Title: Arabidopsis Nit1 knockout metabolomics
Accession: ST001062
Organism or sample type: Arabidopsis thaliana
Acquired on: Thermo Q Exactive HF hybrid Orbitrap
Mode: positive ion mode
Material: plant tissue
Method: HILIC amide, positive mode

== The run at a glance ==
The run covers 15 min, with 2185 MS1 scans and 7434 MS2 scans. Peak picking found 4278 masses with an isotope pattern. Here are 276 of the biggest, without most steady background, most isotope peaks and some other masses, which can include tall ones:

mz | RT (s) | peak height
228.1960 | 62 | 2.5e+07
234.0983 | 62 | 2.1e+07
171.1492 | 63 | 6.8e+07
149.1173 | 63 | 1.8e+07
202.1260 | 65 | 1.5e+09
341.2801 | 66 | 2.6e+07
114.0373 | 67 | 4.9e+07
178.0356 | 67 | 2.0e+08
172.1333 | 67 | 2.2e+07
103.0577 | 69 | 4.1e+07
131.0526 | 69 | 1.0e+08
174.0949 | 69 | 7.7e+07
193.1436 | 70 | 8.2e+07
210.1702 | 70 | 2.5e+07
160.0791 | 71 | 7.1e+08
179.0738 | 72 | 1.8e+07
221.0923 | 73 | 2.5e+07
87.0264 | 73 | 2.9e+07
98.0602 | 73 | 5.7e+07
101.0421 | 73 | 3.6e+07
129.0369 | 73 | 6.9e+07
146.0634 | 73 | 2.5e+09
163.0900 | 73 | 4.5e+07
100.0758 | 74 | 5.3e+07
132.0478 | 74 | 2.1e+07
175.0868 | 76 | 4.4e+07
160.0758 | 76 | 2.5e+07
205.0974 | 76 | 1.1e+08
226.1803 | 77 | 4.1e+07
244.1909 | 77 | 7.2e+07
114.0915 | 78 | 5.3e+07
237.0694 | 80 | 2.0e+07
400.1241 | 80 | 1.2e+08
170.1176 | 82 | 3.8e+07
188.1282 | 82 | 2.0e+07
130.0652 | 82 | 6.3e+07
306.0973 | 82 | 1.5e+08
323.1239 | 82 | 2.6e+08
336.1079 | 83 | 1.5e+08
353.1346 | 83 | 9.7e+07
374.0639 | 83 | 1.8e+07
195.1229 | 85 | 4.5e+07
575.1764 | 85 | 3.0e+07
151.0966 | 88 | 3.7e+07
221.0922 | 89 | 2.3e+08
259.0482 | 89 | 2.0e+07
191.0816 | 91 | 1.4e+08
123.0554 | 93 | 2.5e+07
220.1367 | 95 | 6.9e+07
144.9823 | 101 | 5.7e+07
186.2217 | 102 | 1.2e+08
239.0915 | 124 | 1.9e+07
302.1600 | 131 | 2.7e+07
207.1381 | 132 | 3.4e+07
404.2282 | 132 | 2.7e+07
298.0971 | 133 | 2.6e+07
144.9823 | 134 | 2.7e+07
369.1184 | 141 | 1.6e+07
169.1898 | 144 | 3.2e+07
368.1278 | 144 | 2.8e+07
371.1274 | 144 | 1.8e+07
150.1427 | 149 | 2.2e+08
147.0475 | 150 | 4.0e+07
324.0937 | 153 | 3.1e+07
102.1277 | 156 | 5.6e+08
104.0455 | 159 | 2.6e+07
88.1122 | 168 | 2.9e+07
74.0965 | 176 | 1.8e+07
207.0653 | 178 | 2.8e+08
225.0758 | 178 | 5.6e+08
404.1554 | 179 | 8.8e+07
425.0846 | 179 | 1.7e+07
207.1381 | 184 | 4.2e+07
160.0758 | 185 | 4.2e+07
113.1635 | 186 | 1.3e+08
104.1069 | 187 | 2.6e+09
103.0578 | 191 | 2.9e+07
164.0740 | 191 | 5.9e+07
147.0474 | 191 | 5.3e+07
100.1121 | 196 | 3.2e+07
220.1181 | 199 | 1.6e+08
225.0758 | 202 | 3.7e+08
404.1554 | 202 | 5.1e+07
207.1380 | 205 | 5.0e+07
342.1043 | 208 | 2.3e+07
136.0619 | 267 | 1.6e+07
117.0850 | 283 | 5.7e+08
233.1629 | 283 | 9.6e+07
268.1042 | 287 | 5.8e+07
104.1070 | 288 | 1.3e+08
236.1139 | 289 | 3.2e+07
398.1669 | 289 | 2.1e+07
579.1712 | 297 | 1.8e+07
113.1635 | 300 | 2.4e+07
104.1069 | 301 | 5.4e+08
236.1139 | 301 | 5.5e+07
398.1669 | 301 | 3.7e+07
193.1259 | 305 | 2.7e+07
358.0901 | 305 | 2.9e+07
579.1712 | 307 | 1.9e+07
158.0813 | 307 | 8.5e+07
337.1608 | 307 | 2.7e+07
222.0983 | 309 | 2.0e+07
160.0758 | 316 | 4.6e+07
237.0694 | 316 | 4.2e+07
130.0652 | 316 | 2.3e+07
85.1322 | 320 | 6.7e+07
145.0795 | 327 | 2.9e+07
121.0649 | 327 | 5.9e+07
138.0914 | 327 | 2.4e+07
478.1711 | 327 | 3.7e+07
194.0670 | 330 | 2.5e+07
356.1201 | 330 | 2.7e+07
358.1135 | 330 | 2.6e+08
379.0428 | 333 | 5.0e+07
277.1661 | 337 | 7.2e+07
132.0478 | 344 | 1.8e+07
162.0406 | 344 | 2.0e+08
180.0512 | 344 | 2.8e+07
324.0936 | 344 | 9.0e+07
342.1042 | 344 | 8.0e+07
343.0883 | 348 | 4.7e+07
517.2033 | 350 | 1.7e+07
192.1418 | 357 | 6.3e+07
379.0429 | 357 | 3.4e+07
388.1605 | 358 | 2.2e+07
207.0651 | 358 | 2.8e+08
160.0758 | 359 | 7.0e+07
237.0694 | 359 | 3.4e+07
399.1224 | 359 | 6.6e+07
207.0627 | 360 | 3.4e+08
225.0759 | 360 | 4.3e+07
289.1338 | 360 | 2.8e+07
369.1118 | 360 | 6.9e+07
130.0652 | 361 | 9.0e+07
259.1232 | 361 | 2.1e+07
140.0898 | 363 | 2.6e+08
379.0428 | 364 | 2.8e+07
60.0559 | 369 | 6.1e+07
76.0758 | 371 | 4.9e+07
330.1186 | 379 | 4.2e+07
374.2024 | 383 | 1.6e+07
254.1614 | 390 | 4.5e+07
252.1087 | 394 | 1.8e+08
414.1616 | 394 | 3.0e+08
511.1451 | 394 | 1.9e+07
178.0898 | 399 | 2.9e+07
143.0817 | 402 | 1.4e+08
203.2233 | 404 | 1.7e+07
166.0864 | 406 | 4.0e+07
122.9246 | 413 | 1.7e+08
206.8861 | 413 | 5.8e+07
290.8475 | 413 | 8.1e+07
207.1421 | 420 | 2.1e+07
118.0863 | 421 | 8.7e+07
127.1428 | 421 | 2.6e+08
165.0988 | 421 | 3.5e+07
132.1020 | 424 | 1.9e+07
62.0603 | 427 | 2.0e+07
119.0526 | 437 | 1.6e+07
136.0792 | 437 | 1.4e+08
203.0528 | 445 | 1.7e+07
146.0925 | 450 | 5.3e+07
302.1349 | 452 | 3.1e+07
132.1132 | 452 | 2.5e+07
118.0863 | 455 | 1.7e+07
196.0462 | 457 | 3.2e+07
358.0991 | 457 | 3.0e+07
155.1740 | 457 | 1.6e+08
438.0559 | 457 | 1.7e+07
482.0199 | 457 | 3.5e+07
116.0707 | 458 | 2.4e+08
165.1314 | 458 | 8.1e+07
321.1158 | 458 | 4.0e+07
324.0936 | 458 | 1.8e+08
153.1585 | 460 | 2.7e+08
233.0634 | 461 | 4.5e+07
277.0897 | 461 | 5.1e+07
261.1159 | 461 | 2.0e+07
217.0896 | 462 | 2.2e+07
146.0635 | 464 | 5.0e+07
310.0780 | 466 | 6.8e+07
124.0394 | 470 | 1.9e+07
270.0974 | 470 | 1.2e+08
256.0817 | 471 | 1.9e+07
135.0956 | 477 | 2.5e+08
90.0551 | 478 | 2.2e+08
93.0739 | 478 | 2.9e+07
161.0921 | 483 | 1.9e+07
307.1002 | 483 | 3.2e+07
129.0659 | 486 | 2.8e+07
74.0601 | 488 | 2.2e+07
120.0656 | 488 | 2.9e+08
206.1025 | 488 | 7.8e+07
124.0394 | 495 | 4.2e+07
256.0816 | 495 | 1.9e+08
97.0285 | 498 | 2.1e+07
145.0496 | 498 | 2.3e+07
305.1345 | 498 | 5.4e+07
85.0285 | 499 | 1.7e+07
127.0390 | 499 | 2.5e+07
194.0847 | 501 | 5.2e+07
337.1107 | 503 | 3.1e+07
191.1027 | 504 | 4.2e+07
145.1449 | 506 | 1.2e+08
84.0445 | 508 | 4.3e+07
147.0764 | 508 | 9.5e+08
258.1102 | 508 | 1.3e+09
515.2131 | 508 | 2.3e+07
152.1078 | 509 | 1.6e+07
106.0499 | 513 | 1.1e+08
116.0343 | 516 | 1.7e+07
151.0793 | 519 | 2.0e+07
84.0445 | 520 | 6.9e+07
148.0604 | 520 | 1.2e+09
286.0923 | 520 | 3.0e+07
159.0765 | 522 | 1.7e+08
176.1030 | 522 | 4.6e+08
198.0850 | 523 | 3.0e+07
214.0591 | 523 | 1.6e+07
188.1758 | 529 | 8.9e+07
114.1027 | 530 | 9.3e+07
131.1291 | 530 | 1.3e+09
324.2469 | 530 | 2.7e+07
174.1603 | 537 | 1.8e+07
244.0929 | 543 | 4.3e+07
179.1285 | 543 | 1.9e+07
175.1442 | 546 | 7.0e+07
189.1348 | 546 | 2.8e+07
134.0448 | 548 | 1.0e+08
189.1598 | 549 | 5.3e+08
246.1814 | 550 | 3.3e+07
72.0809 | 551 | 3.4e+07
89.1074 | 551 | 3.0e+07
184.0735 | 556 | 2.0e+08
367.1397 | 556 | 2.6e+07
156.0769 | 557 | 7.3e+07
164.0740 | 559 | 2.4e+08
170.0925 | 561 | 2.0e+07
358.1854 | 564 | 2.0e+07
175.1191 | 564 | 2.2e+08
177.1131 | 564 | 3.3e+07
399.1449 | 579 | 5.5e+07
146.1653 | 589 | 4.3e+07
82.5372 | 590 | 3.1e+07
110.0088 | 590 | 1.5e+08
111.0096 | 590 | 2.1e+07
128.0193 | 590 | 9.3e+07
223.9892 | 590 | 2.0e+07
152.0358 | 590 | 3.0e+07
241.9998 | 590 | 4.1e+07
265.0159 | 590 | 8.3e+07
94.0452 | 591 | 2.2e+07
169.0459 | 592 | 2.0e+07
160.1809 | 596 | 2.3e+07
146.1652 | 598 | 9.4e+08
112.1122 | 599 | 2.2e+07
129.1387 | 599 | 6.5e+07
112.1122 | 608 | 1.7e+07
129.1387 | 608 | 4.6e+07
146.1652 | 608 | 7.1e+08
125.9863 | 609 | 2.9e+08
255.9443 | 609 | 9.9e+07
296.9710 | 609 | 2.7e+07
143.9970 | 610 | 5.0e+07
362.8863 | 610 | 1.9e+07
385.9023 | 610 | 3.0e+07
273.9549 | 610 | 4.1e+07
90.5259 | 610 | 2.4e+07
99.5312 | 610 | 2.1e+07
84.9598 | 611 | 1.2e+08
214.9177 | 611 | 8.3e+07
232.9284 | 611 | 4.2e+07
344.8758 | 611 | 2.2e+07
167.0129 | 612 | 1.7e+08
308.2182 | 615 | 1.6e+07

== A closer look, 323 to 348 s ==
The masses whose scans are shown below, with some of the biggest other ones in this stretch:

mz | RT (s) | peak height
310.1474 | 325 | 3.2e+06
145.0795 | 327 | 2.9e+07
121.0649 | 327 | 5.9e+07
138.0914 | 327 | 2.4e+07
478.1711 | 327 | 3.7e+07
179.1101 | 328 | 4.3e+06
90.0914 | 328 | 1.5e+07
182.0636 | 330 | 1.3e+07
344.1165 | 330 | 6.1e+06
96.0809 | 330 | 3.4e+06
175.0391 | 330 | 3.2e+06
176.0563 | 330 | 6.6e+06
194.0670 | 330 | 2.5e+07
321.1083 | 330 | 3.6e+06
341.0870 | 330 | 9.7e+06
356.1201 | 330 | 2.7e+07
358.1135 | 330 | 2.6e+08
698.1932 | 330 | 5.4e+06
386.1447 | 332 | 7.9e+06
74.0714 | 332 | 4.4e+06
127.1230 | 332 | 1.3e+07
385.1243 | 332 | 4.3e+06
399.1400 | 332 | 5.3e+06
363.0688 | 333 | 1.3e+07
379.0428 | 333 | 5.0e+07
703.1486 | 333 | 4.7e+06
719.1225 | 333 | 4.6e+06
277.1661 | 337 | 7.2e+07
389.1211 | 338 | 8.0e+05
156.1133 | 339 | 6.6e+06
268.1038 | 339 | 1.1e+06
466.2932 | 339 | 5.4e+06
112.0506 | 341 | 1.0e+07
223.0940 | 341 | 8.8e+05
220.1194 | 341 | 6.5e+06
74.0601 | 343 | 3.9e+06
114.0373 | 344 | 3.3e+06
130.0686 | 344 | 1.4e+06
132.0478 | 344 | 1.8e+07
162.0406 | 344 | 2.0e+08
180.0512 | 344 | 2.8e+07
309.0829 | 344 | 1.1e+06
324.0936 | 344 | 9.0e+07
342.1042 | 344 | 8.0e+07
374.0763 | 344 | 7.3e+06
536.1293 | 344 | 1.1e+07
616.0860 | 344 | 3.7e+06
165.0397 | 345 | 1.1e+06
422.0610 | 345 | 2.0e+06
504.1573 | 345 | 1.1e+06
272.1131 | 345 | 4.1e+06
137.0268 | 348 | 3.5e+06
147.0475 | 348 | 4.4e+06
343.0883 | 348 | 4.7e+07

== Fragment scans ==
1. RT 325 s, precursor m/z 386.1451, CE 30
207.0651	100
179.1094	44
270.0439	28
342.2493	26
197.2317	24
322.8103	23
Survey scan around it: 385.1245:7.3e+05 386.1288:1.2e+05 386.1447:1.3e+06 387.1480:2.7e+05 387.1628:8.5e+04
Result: The ion is C17H24NO9+. A better scan would help confirm this. Much of the strong signal is not assigned to this ion.

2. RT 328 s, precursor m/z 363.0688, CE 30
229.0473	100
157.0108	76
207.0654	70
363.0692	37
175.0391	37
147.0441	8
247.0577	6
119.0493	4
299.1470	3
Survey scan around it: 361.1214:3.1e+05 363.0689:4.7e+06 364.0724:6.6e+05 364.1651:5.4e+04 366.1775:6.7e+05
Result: [M+Na]+ of C15H16O9, probably Sinapoyl malate, COc1cc(C=CC(=O)OC(CC(=O)O)C(=O)O)cc(OC)c1O. Confidence 0.83.
Annotated peaks:
  363.0692 C15H16NaO9+ precursor
  247.0577 C11H12NaO5+
  229.0473 C11H10NaO4+
  207.0654 C11H11O4+ from *C(=O)C=Cc1cc(OC)c(O)c(OC)c1
  175.0391 C10H7O3+
  157.0108 C4H6NaO5+
  147.0441 C9H7O2+ coumaroyl acylium
  119.0493 C8H7O+
Chance of each structure for C15H16O9 [M+Na]+:
  Sinapoyl malate, COc1cc(C=CC(=O)OC(CC(=O)O)C(=O)O)cc(OC)c1O: 0.83
  something else: 0.17

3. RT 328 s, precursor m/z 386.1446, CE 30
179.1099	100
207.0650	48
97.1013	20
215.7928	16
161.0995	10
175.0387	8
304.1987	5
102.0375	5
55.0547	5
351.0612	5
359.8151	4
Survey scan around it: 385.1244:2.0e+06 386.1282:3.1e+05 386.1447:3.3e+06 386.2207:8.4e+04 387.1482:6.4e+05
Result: The ion is C17H24NO9+. A better scan would help confirm this. Much of the strong signal is not assigned to this ion.

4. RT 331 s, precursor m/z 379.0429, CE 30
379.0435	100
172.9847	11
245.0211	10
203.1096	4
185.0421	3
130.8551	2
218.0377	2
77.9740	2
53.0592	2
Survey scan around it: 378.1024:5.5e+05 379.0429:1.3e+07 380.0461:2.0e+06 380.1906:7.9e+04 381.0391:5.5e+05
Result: Elutes with scan 2, and together they fit one molecule, C15H16O9, as [M+Na]+ there and [M+K]+ here. Tentatively Sinapoyl malate, COc1cc(C=CC(=O)OC(CC(=O)O)C(=O)O)cc(OC)c1O (C15H16O9, [M+K]+). This ion alone may not settle the call. Confidence 0.52.
Annotated peaks:
  379.0435 C15H16KO9+ precursor
  245.0211 C11H10KO4+
  172.9847 C4H6KO5+

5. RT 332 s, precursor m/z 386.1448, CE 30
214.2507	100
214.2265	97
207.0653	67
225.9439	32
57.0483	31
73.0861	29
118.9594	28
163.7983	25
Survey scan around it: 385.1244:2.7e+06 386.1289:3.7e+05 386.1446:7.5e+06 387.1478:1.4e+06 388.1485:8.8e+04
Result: The ion is C17H24NO9+. A better scan would help confirm this. Much of the strong signal is not assigned to this ion.

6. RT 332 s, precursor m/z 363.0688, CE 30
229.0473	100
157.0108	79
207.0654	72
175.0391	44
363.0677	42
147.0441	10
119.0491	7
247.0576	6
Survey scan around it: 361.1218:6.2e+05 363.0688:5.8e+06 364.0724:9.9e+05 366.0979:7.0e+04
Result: [M+Na]+ of C15H16O9, probably Sinapoyl malate, COc1cc(C=CC(=O)OC(CC(=O)O)C(=O)O)cc(OC)c1O. Confidence 0.83. Class: Cinnamic acids and derivatives.
Annotated peaks:
  363.0677 C15H16NaO9+ precursor
  247.0576 C11H12NaO5+
  229.0473 C11H10NaO4+
  207.0654 C11H11O4+ from *C(=O)C=Cc1cc(OC)c(O)c(OC)c1
  175.0391 C10H7O3+
  157.0108 C4H6NaO5+
  147.0441 C9H7O2+ coumaroyl acylium
  119.0491 C8H7O+
Chance of each structure for C15H16O9 [M+Na]+:
  Sinapoyl malate, COc1cc(C=CC(=O)OC(CC(=O)O)C(=O)O)cc(OC)c1O: 0.83
  something else: 0.17

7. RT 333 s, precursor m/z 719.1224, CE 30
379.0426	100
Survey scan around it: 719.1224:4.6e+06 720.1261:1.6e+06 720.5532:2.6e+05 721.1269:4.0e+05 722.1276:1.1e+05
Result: Appears at about the same time as scan 2, and the two masses fit one molecule, C15H16O9, as [M+Na]+ there and [2M+K]+ here. The ion is then C30H32KO18+.
Annotated peaks:
  379.0426 C15H16KO9+

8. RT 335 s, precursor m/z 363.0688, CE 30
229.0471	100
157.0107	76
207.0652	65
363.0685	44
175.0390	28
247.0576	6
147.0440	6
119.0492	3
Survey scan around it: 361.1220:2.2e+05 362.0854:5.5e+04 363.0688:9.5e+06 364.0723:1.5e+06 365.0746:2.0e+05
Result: [M+Na]+ of C15H16O9, probably Sinapoyl malate, COc1cc(C=CC(=O)OC(CC(=O)O)C(=O)O)cc(OC)c1O. Confidence 0.83.
Annotated peaks:
  363.0685 C15H16NaO9+ precursor
  247.0576 C11H12NaO5+
  229.0471 C11H10NaO4+
  207.0652 C11H11O4+ from *C(=O)C=Cc1cc(OC)c(O)c(OC)c1
  175.0390 C10H7O3+
  157.0107 C4H6NaO5+
  147.0440 C9H7O2+ coumaroyl acylium
Chance of each structure for C15H16O9 [M+Na]+:
  Sinapoyl malate, COc1cc(C=CC(=O)OC(CC(=O)O)C(=O)O)cc(OC)c1O: 0.83
  something else: 0.17

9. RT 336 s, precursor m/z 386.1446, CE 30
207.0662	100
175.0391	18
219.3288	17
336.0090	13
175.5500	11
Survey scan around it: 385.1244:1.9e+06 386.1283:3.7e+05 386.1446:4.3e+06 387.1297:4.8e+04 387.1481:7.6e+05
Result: The ion is C17H24NO9+. Confidence 0.96.
Annotated peaks:
  207.0662 C11H11O4+
  175.0391 C10H7O3+

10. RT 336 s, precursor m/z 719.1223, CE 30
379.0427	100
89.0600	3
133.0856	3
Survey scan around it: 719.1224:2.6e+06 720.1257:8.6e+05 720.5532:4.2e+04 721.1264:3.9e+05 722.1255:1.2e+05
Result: Elutes with scan 2, and together they fit one molecule, C15H16O9, as [M+Na]+ there and [2M+K]+ here. That would make the ion C30H32KO18+.
Annotated peaks:
  379.0427 C15H16KO9+

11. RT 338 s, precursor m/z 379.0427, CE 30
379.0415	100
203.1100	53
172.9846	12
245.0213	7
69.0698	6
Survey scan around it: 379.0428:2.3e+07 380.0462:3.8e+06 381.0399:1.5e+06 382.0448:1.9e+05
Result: Appears at about the same time as scan 2, and together they fit one molecule, C15H16O9, as [M+Na]+ there and [M+K]+ here. That would make the ion C15H16KO9+.

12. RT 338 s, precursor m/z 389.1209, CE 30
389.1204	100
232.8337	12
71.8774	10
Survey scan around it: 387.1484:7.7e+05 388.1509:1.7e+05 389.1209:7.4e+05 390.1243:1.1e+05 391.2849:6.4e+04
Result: The ion is C15H26KO9+. This ion alone may not settle the call.

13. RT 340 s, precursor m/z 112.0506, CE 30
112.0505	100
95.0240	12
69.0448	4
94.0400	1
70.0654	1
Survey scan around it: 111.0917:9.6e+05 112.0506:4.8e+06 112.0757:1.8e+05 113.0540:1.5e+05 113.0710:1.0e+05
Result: [M+H]+ of C4H5N3O; probably Cytosine, N=c1ccnc(O)[nH]1 or a near isomer. Confidence 0.74. Class: Diazines.
Annotated peaks:
  112.0505 C4H6N3O+ precursor
  95.0240 C4H3N2O+ (loss of NH3)
  94.0400 C4H4N3+ (loss of H2O)
  69.0448 C3H5N2+ (loss of HNCO)
Chance of each structure for C4H5N3O [M+H]+:
  Cytosine, N=c1ccnc(O)[nH]1: 0.45
  something else: 0.55

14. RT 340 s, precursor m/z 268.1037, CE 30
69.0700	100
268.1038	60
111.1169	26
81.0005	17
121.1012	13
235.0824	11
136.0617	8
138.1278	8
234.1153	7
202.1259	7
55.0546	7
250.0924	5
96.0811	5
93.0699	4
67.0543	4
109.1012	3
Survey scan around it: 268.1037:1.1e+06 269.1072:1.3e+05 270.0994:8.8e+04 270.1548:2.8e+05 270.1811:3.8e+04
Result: Fragments with one fitting formula: 136.0617 C5H6N5+, 121.1012 C9H13+, 55.0546 C4H7+. Candidate ion formulas, none certain: C10H22NO3S2+ 0.43; C10H14N5O4+ 0.09. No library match.

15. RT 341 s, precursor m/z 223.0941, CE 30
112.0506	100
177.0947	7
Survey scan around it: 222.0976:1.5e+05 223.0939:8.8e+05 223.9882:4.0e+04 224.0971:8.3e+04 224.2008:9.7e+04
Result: Elutes with scan 13, and the two masses fit one molecule, C4H5N3O, as [M+H]+ there and [2M+H]+ here. That would make the ion C8H11N6O2+.
Annotated peaks:
  112.0506 C4H6N3O+

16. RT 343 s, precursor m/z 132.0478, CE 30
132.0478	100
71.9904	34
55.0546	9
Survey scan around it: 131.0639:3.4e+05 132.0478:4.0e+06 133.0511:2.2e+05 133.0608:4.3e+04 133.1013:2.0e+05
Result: C5H10NOS+; most likely C5H9NOS as [M+H]+. No structure assigned. Confidence 0.85.
Annotated peaks:
  132.0478 C5H10NOS+ precursor
  71.9904 C2H2NS+ (loss of C3H8O)
  55.0546 C4H7+ (loss of CH3NOS)
Chance of each structure for C5H9NOS [M+H]+:
  4-isothiocyanatobutan-1-ol, OCCCCN=C=S: 0.15
  4-isothiocyanatobutan-2-ol, CC(O)CCN=C=S (in silico): 0.04
  something else: 0.81

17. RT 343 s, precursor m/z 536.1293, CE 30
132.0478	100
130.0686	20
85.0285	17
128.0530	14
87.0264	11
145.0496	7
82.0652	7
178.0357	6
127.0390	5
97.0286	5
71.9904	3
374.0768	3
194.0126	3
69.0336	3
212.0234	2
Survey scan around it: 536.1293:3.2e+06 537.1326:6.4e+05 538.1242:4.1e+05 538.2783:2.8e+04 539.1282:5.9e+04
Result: Best ion formula, uncertain: C18H34NO11S3+. Confidence 0.73.
Annotated peaks:
  178.0357 C6H12NOS2+
  145.0496 C6H9O4+
  132.0478 C5H10NOS+
  130.0686 C6H12NS+
  128.0530 C6H10NS+
  127.0390 C6H7O3+
  97.0286 C5H5O2+
  87.0264 C4H7S+
  85.0285 C4H5O2+
  82.0652 C5H8N+

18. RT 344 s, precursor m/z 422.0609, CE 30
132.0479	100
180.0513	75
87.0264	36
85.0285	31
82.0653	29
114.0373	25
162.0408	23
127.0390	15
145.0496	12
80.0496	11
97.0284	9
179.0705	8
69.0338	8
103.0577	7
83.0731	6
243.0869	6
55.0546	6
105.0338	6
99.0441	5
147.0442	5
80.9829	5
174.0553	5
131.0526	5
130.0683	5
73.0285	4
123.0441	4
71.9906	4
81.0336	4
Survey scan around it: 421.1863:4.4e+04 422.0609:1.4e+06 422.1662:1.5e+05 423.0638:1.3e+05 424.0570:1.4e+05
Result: Tentatively 4-Methylthiobutyl glucosinolate, CSCCCCC(=NOS(=O)(=O)O)SC1OC(CO)C(O)C(O)C1O (C12H23NO9S3, [M+H]+). Confidence 0.60. Class: Organooxygen compounds.
Annotated peaks:
  179.0705 C10H11O3+
  174.0553 C10H8NO2+
  147.0442 C9H7O2+
  145.0496 C6H9O4+
  132.0479 C5H10NOS+
  131.0526 C6H11OS+
  130.0683 C6H12NS+
  127.0390 C6H7O3+
  123.0441 C7H7O2+
  114.0373 C5H8NS+
  105.0338 C7H5O+
  103.0577 C5H11S+
  99.0441 C5H7O2+
  97.0284 C5H5O2+
  87.0264 C4H7S+
  85.0285 C4H5O2+
  82.0653 C5H8N+
  80.0496 C5H6N+
  73.0285 C3H5O2+
  71.9906 C2H2NS+
  69.0338 C4H5O+
  55.0546 C4H7+
Chance of each structure for C12H23NO9S3 [M+H]+:
  4-Methylthiobutyl glucosinolate, CSCCCCC(=NOS(=O)(=O)O)SC1OC(CO)C(O)C(O)C1O: 0.60
  something else: 0.40

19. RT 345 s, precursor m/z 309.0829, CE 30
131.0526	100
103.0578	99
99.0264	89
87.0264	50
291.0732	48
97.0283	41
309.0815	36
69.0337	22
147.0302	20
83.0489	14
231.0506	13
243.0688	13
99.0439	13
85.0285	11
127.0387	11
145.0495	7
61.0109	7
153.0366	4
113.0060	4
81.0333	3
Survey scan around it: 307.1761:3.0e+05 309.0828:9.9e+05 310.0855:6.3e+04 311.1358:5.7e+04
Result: Precursor loses H2O to 291.0732, C6H10O5 to 147.0302. Fragments with one fitting formula: 145.0495 C6H9O4+, 127.0387 C6H7O3+, 99.0439 C5H7O2+, 97.0283 C5H5O2+, 85.0285 C4H5O2+, 83.0489 C5H7O+, 69.0337 C4H5O+. Formula: undetermined. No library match.

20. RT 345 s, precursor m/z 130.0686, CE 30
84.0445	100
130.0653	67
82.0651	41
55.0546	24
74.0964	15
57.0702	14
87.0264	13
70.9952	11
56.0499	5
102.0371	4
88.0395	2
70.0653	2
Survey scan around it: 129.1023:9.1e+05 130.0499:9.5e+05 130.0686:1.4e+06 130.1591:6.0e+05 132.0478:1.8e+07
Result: Appears at about the same time as scan 17, whose fragments include this mass, so it may be a piece broken off in the ion source. From this scan alone: Precursor loses CH4S to 82.0651. Fragments with one fitting formula: 82.0651 C5H8N+, 57.0702 C4H9+, 55.0546 C4H7+. Formula: undetermined. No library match. The spectrum may be mixed.

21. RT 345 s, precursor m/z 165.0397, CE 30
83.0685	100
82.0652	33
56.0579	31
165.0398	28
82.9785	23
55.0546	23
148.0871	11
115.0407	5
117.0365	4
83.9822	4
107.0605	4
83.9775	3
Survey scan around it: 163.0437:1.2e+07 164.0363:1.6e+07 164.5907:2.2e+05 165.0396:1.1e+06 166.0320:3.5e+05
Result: Formula: undetermined. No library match.

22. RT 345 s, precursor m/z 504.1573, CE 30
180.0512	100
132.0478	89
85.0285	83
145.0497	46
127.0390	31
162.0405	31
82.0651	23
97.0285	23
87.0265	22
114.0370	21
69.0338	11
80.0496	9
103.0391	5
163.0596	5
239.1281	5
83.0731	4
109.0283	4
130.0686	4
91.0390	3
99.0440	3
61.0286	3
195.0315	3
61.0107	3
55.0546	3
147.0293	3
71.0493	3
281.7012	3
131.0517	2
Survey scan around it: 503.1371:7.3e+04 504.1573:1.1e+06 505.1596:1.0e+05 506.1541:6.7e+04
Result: Precursor loses C12H20O10 to 180.0512. Fragments with one fitting formula: 145.0497 C6H9O4+, 127.0390 C6H7O3+, 103.0391 C4H7O3+, 97.0285 C5H5O2+, 85.0285 C4H5O2+, 82.0651 C5H8N+, 80.0496 C5H6N+, 69.0338 C4H5O+. Candidate ion formulas, none certain: C18H34NO11S2+ 0.23. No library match.

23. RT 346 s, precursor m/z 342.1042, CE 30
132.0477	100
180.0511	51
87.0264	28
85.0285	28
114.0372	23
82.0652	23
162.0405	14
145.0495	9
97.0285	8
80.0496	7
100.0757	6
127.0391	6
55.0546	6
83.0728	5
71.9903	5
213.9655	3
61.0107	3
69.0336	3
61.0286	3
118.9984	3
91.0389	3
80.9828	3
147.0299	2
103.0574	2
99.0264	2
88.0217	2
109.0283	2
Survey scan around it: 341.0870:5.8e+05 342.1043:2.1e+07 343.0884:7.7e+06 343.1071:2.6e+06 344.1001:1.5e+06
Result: Tentatively 4-(methylthio)butyldesulfoglucosinolate, CSCCCCC(=NO)SC1OC(CO)C(O)C(O)C1O (C12H23NO6S2, [M+H]+). Confidence 0.67.
Annotated peaks:
  180.0511 C6H14NOS2+
  162.0405 C6H12NS2+
  145.0495 C6H9O4+
  132.0477 C5H10NOS+
  127.0391 C6H7O3+
  114.0372 C5H8NS+
  100.0757 C5H10NO+
  97.0285 C5H5O2+
  87.0264 C4H7S+
  85.0285 C4H5O2+
  82.0652 C5H8N+
  80.0496 C5H6N+
  71.9903 C2H2NS+
  55.0546 C4H7+
Chance of each structure for C12H23NO6S2 [M+H]+:
  4-(methylthio)butyldesulfoglucosinolate, CSCCCCC(=NO)SC1OC(CO)C(O)C(O)C1O: 0.67
  something else: 0.33

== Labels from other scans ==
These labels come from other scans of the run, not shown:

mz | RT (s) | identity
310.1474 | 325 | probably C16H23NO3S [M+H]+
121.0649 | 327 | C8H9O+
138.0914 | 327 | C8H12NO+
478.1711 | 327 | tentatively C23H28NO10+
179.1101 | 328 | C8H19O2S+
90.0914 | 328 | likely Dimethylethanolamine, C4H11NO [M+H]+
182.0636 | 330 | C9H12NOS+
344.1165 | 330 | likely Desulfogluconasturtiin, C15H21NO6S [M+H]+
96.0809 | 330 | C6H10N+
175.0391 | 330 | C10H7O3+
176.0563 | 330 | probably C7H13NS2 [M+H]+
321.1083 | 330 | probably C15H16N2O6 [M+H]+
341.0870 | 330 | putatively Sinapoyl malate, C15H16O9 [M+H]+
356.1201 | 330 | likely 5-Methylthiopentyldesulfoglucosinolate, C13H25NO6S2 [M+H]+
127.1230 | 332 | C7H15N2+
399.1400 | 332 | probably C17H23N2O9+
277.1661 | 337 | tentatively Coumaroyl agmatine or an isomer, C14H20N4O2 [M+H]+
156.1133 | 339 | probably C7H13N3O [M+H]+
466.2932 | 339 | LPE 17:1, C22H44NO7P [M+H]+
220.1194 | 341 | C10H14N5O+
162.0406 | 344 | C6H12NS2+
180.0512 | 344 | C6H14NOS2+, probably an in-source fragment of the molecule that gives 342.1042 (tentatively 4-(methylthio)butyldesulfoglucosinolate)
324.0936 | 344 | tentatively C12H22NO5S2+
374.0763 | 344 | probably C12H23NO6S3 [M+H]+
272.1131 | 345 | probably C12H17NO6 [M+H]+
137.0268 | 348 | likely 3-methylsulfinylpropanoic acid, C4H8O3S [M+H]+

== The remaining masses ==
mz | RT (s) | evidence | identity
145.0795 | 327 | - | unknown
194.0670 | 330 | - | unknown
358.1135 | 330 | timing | probably [M+NH4]+ of the molecule that gives 341.0870 (putatively Sinapoyl malate)
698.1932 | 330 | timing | probably [2M+NH4]+ of the molecule that gives 341.0870 (putatively Sinapoyl malate)
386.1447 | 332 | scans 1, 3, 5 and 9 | probably C17H24NO9+ (the spectrum may be mixed)
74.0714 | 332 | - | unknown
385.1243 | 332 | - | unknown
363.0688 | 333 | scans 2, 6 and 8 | likely Sinapoyl malate, C15H16O9 [M+Na]+
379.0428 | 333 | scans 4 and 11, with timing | probably [M+K]+ of the molecule that gives 363.0688 (likely Sinapoyl malate)
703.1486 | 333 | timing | probably [2M+Na]+ of the molecule that gives 363.0688 (likely Sinapoyl malate)
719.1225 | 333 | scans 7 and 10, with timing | probably [2M+K]+ of the molecule that gives 363.0688 (likely Sinapoyl malate)
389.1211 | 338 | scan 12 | probably C15H26KO9+
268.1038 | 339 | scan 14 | unknown
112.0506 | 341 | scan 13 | likely Cytosine or an isomer, C4H5N3O [M+H]+
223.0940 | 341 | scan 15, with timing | probably [2M+H]+ of the molecule that gives 112.0506 (likely Cytosine or an isomer)
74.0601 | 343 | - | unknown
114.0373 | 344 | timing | probably an in-source fragment of the molecule that gives 342.1042 (tentatively 4-(methylthio)butyldesulfoglucosinolate)
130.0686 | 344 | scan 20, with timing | probably an in-source fragment of the molecule that gives 536.1293 (tentatively C18H34NO11S3+)
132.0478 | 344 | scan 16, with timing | C5H10NOS+, probably an in-source fragment of the molecule that gives 342.1042 (tentatively 4-(methylthio)butyldesulfoglucosinolate)
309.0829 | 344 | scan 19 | unknown
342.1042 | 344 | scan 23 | tentatively 4-(methylthio)butyldesulfoglucosinolate, C12H23NO6S2 [M+H]+
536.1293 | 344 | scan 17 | tentatively C18H34NO11S3+
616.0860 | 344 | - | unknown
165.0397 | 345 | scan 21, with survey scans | probably an isotope peak of 162.0406
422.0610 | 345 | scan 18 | tentatively 4-Methylthiobutyl glucosinolate, C12H23NO9S3 [M+H]+
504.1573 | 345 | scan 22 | unknown
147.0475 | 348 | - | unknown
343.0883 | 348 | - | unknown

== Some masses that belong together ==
- At 330 s, 3 masses probably come from one molecule, putatively Sinapoyl malate (C15H16O9): 341.0870 [M+H]+, 358.1135 [M+NH4]+ and 698.1932 [2M+NH4]+.
- At 333 s, 4 masses probably come from one molecule, likely Sinapoyl malate (C15H16O9): 363.0688 [M+Na]+, 379.0428 [M+K]+, 703.1486 [2M+Na]+ and 719.1225 [2M+K]+.
- At 341 s, 2 masses probably come from one molecule, likely Cytosine or an isomer (C4H5N3O): 112.0506 [M+H]+ and 223.0940 [2M+H]+.
- At 344 s, 4 masses probably come from one molecule, tentatively 4-(methylthio)butyldesulfoglucosinolate (C12H23NO6S2): 342.1042 [M+H]+, 114.0373 fragment, 132.0478 fragment and 180.0512 fragment.